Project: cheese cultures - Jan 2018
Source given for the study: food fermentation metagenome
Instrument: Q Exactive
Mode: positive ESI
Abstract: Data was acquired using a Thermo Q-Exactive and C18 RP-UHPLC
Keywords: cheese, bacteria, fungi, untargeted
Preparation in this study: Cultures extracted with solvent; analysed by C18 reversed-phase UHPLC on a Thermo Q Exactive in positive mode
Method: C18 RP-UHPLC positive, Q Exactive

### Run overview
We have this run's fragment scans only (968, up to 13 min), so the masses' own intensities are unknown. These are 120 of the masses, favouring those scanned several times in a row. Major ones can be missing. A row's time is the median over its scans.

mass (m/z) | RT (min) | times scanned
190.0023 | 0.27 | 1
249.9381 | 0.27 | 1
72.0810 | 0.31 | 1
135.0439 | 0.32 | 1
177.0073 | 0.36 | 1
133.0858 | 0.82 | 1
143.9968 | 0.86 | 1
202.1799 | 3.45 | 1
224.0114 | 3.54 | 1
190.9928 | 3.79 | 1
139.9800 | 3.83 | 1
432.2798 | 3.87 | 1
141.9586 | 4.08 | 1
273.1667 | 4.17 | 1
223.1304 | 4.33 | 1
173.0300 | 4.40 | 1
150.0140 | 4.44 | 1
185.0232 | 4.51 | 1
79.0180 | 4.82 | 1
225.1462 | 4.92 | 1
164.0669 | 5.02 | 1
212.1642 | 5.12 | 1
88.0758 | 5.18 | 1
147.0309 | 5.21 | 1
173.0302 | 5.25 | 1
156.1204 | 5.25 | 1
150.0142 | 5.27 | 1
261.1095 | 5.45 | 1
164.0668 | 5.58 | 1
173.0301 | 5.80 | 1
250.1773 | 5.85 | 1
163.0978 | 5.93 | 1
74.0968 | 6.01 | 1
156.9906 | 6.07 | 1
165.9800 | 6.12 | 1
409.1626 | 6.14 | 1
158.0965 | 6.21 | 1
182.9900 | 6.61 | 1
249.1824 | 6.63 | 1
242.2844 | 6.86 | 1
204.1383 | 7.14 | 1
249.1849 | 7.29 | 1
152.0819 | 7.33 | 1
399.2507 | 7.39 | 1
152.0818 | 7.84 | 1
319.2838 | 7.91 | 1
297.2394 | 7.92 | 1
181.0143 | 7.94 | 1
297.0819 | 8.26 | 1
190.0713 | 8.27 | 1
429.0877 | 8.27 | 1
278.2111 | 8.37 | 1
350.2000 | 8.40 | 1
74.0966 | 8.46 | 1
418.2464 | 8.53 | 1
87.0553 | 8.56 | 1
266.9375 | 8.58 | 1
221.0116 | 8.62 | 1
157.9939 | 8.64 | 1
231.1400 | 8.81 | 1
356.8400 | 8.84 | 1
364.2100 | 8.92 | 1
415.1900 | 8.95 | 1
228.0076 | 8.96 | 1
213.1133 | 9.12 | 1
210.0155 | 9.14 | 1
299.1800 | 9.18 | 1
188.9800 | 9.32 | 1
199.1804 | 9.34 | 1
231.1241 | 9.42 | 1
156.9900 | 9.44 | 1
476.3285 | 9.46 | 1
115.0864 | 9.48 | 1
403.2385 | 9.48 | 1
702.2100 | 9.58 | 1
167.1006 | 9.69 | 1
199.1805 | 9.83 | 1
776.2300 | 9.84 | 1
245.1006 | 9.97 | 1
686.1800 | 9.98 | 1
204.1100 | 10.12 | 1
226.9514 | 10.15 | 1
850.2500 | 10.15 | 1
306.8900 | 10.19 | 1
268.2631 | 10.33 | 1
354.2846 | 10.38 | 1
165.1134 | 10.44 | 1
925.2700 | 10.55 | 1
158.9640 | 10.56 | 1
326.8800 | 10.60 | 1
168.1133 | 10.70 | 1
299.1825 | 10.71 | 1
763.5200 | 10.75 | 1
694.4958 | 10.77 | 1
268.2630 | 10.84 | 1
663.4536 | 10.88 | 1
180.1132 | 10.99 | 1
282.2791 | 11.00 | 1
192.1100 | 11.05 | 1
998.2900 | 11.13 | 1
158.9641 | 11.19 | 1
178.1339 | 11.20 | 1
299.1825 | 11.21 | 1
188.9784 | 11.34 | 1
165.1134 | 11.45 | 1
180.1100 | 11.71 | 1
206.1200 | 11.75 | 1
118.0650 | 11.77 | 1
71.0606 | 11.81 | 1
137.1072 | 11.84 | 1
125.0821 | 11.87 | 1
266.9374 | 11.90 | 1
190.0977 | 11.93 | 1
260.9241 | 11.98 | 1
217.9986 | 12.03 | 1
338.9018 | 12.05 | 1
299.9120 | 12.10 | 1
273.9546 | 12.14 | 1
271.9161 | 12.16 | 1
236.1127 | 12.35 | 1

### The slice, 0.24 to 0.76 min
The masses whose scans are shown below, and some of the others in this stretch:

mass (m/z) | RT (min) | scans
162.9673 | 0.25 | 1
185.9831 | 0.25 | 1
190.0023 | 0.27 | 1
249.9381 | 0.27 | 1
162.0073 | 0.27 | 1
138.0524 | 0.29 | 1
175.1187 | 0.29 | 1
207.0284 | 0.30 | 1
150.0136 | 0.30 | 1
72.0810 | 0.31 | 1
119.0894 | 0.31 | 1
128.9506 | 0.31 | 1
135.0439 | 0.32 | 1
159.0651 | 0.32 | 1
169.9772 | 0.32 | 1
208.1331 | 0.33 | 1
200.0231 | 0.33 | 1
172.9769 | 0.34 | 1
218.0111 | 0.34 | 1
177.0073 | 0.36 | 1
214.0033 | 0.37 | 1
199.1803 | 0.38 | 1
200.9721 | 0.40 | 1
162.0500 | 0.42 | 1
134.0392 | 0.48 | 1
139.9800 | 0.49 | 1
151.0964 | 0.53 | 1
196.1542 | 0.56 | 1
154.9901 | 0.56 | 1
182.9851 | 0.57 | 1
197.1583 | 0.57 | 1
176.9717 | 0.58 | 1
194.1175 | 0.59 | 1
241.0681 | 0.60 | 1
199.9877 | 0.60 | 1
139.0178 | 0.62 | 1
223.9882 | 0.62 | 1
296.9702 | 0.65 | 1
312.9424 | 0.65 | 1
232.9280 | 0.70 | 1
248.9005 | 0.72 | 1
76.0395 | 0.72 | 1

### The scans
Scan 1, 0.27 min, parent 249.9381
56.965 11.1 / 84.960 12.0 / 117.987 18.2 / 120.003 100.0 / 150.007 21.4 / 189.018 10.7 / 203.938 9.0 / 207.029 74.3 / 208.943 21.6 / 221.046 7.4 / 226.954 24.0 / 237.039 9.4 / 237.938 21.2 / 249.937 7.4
Reads as inorganic or metal-containing ion. Estimated probability 0.80.

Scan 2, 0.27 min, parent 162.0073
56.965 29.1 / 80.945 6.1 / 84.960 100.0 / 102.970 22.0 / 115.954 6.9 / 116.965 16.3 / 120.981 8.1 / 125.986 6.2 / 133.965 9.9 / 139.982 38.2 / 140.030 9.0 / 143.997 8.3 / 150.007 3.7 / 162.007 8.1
Reads as inorganic or metal-containing ion. Estimated probability 0.80.

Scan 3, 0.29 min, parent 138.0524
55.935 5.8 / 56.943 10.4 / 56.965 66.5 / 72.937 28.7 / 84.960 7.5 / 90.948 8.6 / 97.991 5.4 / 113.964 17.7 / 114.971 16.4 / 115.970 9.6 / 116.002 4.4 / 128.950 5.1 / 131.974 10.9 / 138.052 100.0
Reads as inorganic or metal-containing ion. Estimated probability 0.80.

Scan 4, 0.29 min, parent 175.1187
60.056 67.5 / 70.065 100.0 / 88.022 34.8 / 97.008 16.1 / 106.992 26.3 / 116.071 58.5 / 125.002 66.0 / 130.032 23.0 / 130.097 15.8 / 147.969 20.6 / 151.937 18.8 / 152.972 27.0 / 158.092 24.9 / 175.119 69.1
[M+H]+ of C6H14N4O2; best candidate, uncertain: Arginine, NC(N)=NCCCC(N)C(=O)O. Estimated probability 0.62. Likely class: Carboxylic acids and derivatives.
Ranked candidates for C6H14N4O2 [M+H]+:
- Arginine, NC(N)=NCCCC(N)C(=O)O (62%)
- none of these (38%)
Peak assignments:
- 175.119: C6H15N4O2+ precursor
- 158.092: C6H12N3O2+ (NH3 lost)
- 130.097: C5H12N3O+ (CH3NO lost)
- 116.071: C5H10NO2+ (CH5N3 lost)
- 70.065: C4H8N+ (C2H7N3O2 lost)

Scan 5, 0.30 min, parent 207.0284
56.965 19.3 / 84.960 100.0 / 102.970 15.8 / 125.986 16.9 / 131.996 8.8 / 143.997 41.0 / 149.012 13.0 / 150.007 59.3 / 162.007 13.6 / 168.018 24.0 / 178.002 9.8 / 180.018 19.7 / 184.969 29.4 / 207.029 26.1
Precursor loses HCN to 180.018, CH3NO to 162.007.

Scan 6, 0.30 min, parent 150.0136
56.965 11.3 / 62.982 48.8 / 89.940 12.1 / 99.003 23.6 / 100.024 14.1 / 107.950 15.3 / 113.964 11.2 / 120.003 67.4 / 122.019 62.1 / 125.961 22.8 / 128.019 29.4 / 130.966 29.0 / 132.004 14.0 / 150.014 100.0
Precursor loses H2O to 132.004, CO to 122.019, CH2O to 120.003.

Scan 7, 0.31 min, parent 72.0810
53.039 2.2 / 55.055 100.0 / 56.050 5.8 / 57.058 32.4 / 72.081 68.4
Ion formula C4H10N+; adduct and structure open. Estimated probability 1.00.
Peak assignments:
- 72.081: C4H10N+ precursor
- 56.050: C3H6N+ (CH4 lost)
- 55.055: C4H7+ (NH3 lost)

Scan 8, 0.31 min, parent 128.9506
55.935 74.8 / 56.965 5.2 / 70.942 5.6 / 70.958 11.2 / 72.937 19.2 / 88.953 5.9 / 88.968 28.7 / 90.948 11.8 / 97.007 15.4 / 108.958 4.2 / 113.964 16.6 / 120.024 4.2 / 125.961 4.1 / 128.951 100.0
Reads as inorganic or metal-containing ion. Estimated probability 0.80.

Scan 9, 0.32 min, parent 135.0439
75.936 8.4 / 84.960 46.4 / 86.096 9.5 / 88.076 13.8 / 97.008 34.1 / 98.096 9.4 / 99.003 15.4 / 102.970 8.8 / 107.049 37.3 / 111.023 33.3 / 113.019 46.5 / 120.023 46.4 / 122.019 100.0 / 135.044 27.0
Ion formula probably C8H7O2+. This scan alone may not settle the call. Much of the strong signal is not assigned to this ion.

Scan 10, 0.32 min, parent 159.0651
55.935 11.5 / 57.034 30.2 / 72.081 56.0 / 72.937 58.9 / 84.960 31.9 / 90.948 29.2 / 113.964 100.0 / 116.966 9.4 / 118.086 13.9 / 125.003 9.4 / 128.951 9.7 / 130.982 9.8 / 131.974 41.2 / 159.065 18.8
Ion formula probably C7H11O4+. This spectrum alone may not be enough to confirm it. Much of the strong signal is not assigned to this ion.

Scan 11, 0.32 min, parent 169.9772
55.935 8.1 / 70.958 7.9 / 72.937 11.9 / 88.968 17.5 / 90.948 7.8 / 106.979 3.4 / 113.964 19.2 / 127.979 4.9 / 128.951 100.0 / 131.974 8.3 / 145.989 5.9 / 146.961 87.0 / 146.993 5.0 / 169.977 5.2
Reads as inorganic or metal-containing ion. Estimated probability 0.80.

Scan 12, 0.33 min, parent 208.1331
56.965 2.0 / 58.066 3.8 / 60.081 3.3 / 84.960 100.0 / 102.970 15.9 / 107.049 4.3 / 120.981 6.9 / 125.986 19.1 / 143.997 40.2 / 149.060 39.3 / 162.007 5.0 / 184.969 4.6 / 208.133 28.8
Ion formula probably C12H18NO2+. Much of the strong signal is not assigned to this ion.

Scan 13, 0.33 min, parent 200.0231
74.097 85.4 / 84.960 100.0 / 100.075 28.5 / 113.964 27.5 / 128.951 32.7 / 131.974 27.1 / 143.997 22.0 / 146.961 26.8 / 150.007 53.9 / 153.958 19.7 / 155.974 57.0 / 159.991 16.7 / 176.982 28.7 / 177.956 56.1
Reads as inorganic or metal-containing ion. Estimated probability 0.80.

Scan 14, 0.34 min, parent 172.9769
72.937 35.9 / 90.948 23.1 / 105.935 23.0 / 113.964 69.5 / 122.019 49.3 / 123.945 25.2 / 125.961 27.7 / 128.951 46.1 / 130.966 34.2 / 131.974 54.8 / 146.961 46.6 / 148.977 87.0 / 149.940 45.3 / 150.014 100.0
Reads as inorganic or metal-containing ion. Estimated probability 0.80.

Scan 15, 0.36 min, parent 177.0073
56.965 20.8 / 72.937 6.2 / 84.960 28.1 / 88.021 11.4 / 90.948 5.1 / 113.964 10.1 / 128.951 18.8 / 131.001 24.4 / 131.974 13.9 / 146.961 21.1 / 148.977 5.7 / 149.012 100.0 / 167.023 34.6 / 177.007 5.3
Reads as metal adduct ion. Estimated probability 0.97.

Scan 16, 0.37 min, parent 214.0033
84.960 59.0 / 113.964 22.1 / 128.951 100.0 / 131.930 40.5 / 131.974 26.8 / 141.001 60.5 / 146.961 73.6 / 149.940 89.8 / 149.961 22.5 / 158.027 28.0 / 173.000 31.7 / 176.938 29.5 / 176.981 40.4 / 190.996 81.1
Reads as inorganic or metal-containing ion. Estimated probability 0.80.

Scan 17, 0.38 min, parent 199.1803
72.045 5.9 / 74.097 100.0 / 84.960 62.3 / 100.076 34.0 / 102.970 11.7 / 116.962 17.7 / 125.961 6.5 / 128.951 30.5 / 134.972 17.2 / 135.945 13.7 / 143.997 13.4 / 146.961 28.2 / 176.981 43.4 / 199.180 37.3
Ion formula C11H23N2O+; adduct and structure open. This scan alone may not settle the call. Much of the strong signal is not assigned to this ion.

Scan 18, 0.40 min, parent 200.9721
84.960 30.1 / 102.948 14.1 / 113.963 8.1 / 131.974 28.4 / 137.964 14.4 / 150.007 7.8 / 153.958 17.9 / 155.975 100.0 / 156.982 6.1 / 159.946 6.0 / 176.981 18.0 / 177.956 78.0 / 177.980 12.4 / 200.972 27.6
Reads as inorganic or metal-containing ion. Estimated probability 0.80.

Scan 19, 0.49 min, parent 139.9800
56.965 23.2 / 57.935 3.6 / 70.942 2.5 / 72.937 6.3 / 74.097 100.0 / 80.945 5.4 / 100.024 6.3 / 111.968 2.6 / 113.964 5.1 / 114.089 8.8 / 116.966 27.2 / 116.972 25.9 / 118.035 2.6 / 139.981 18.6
Reads as inorganic or metal-containing ion. Estimated probability 0.80.

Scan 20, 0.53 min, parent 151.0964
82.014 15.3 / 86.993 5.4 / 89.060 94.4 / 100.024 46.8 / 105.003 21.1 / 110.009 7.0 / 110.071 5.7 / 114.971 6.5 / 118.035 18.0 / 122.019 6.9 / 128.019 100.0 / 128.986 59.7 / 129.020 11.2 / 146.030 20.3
Ion formula C6H15O4+; adduct and structure open. Much of the strong signal is not assigned to this ion.

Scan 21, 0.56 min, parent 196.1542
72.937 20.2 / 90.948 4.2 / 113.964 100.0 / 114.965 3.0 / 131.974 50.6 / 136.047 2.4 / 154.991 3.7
Reads as inorganic or metal-containing ion. Estimated probability 0.80.

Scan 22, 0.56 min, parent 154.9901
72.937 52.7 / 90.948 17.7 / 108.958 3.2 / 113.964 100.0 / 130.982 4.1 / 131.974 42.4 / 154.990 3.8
Reads as inorganic or metal-containing ion. Estimated probability 0.80.

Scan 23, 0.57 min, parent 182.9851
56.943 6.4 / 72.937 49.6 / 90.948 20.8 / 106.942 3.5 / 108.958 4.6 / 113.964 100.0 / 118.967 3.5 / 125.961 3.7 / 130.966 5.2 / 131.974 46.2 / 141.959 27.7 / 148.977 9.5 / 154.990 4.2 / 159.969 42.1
Reads as inorganic or metal-containing ion. Estimated probability 0.80.

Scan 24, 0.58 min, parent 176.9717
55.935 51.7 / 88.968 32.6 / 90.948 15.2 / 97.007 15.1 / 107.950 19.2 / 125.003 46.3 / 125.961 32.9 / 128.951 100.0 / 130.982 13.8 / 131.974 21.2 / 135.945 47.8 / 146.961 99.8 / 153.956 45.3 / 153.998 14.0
Reads as inorganic or metal-containing ion. Estimated probability 0.80.

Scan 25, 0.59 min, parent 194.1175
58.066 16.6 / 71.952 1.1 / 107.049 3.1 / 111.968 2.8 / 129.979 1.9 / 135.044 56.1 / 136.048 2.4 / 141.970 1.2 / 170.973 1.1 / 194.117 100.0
Likely formula C11H16NO2 ([M]+, ion C11H16NO2+). Estimated probability 0.88.
Ranked candidates for C11H16NO2 [M]+:
- (4-carboxyphenyl)methyl-trimethylazanium, C[N+](C)(C)Cc1ccc(C(=O)O)cc1 (57%)
- (3-carboxyphenyl)methyl-trimethylazanium, C[N+](C)(C)Cc1cccc(C(=O)O)c1 (6%)
- none of these (37%)
Peak assignments:
- 194.117: C11H16NO2+ precursor
- 135.044: C8H7O2+ (C3H9N lost)
- 107.049: C7H7O+ (C4H9NO lost)
- 58.066: C3H8N+ (C8H8O2 lost)

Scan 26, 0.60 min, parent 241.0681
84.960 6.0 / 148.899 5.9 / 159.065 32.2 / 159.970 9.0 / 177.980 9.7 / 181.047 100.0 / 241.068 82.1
[M+Na]+ of C9H14O6; best candidate, uncertain: triacetin, CC(=O)OCC(COC(C)=O)OC(C)=O. Estimated probability 0.61.
Ranked candidates for C9H14O6 [M+Na]+:
- triacetin, CC(=O)OCC(COC(C)=O)OC(C)=O (61%)
- dimethyl 3-acetyloxypentanedioate, COC(=O)CC(CC(=O)OC)OC(C)=O (8%)
- none of these (31%)
Peak assignments:
- 241.068: C9H14NaO6+ precursor
- 181.047: C7H10NaO4+ (C2H4O2 lost)
- 159.065: C7H11O4+ (C2H3NaO2 lost)

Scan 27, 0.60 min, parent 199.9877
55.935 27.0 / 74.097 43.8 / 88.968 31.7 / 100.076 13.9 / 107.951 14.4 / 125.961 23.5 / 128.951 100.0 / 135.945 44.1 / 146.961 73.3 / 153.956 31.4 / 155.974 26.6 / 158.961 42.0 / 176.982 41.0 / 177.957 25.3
Reads as inorganic or metal-containing ion. Estimated probability 0.80.

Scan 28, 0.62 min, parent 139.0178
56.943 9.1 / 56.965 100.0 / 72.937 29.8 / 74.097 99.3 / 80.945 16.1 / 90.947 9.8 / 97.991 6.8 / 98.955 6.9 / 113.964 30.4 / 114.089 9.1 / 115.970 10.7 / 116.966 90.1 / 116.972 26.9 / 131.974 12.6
Reads as inorganic or metal-containing ion. Estimated probability 0.80.

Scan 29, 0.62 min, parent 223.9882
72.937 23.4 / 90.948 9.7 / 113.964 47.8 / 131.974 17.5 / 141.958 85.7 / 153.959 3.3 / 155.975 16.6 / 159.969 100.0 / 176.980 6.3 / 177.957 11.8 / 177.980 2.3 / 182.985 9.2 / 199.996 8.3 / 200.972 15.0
Reads as inorganic or metal-containing ion. Estimated probability 0.80.

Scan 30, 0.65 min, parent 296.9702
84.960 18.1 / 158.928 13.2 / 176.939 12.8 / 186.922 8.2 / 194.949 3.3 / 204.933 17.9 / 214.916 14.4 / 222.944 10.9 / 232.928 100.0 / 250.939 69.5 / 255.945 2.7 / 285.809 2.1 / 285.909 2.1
Reads as inorganic or metal-containing ion. Estimated probability 0.80.

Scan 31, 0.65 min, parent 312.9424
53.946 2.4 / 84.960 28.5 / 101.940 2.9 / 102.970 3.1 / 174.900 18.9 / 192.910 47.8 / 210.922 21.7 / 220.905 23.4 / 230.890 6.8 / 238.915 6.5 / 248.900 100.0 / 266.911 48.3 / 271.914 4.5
Reads as inorganic or metal-containing ion. Estimated probability 0.80.

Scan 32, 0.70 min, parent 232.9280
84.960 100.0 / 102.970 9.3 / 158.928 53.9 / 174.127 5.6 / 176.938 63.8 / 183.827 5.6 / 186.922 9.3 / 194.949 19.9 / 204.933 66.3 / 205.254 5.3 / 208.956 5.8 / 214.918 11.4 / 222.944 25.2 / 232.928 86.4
Reads as inorganic or metal-containing ion. Estimated probability 0.80.

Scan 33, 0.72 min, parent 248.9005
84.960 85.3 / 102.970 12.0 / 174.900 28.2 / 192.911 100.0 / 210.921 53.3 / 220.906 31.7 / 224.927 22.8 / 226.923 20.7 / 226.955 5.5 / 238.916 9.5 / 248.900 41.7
Reads as inorganic or metal-containing ion. Estimated probability 0.80.

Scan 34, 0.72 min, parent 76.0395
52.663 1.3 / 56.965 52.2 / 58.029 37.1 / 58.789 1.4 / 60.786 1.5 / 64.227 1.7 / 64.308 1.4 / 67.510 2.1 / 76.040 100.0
Ion formula C2H6NO2+; adduct and structure open.

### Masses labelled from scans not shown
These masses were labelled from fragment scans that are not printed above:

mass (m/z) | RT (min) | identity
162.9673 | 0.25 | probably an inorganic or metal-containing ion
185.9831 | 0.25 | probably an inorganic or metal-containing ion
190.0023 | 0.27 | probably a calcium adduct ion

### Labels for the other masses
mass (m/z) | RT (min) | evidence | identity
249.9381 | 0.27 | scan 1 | probably an inorganic or metal-containing ion
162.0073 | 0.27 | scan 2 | probably an inorganic or metal-containing ion
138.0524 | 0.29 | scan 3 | probably an inorganic or metal-containing ion
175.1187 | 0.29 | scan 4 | tentatively Arginine, C6H14N4O2 [M+H]+
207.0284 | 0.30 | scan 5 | unassigned
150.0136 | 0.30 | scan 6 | unassigned
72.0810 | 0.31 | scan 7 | C4H10N+
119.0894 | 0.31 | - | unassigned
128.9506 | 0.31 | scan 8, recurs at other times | probably an inorganic or metal-containing ion (perhaps background, or a peak's tail)
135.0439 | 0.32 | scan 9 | tentatively C8H7O2+ (the spectrum may be mixed)
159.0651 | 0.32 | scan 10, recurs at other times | tentatively C7H11O4+ (the spectrum may be mixed) (perhaps background, or a peak's tail)
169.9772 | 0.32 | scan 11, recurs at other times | probably an inorganic or metal-containing ion (perhaps background, or a peak's tail)
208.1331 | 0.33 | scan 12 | tentatively C12H18NO2+ (the spectrum may be mixed)
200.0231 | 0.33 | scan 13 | probably an inorganic or metal-containing ion
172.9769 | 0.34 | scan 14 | probably an inorganic or metal-containing ion
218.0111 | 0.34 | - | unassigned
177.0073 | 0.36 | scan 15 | probably a metal adduct ion
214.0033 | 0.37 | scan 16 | probably an inorganic or metal-containing ion
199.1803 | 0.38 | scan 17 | probably C11H23N2O+ (the spectrum may be mixed)
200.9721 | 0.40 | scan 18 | probably an inorganic or metal-containing ion
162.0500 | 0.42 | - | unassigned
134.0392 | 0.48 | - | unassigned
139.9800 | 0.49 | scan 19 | probably an inorganic or metal-containing ion
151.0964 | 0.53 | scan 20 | probably C6H15O4+ (the spectrum may be mixed)
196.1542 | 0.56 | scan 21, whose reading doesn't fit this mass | unassigned
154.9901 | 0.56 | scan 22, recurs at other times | probably an inorganic or metal-containing ion (perhaps background, or a peak's tail)
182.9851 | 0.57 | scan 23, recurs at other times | probably an inorganic or metal-containing ion (perhaps background, or a peak's tail)
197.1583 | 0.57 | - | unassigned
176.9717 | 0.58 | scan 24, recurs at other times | probably an inorganic or metal-containing ion (perhaps background, or a peak's tail)
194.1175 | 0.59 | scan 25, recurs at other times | probably C11H16NO2 [M]+ (perhaps background, or a peak's tail)
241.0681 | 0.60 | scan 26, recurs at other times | tentatively triacetin, C9H14O6 [M+Na]+ (perhaps background, or a peak's tail)
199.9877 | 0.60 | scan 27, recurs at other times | probably an inorganic or metal-containing ion (perhaps background, or a peak's tail)
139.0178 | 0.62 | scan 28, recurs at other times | probably an inorganic or metal-containing ion (perhaps background, or a peak's tail)
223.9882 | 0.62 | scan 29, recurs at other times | probably an inorganic or metal-containing ion (perhaps background, or a peak's tail)
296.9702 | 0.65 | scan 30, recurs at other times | probably an inorganic or metal-containing ion (perhaps background, or a peak's tail)
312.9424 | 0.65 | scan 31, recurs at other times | probably an inorganic or metal-containing ion (perhaps background, or a peak's tail)
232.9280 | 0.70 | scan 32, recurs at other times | probably an inorganic or metal-containing ion (perhaps background, or a peak's tail)
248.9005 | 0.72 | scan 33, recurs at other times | probably an inorganic or metal-containing ion (perhaps background, or a peak's tail)
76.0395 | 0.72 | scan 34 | probably C2H6NO2+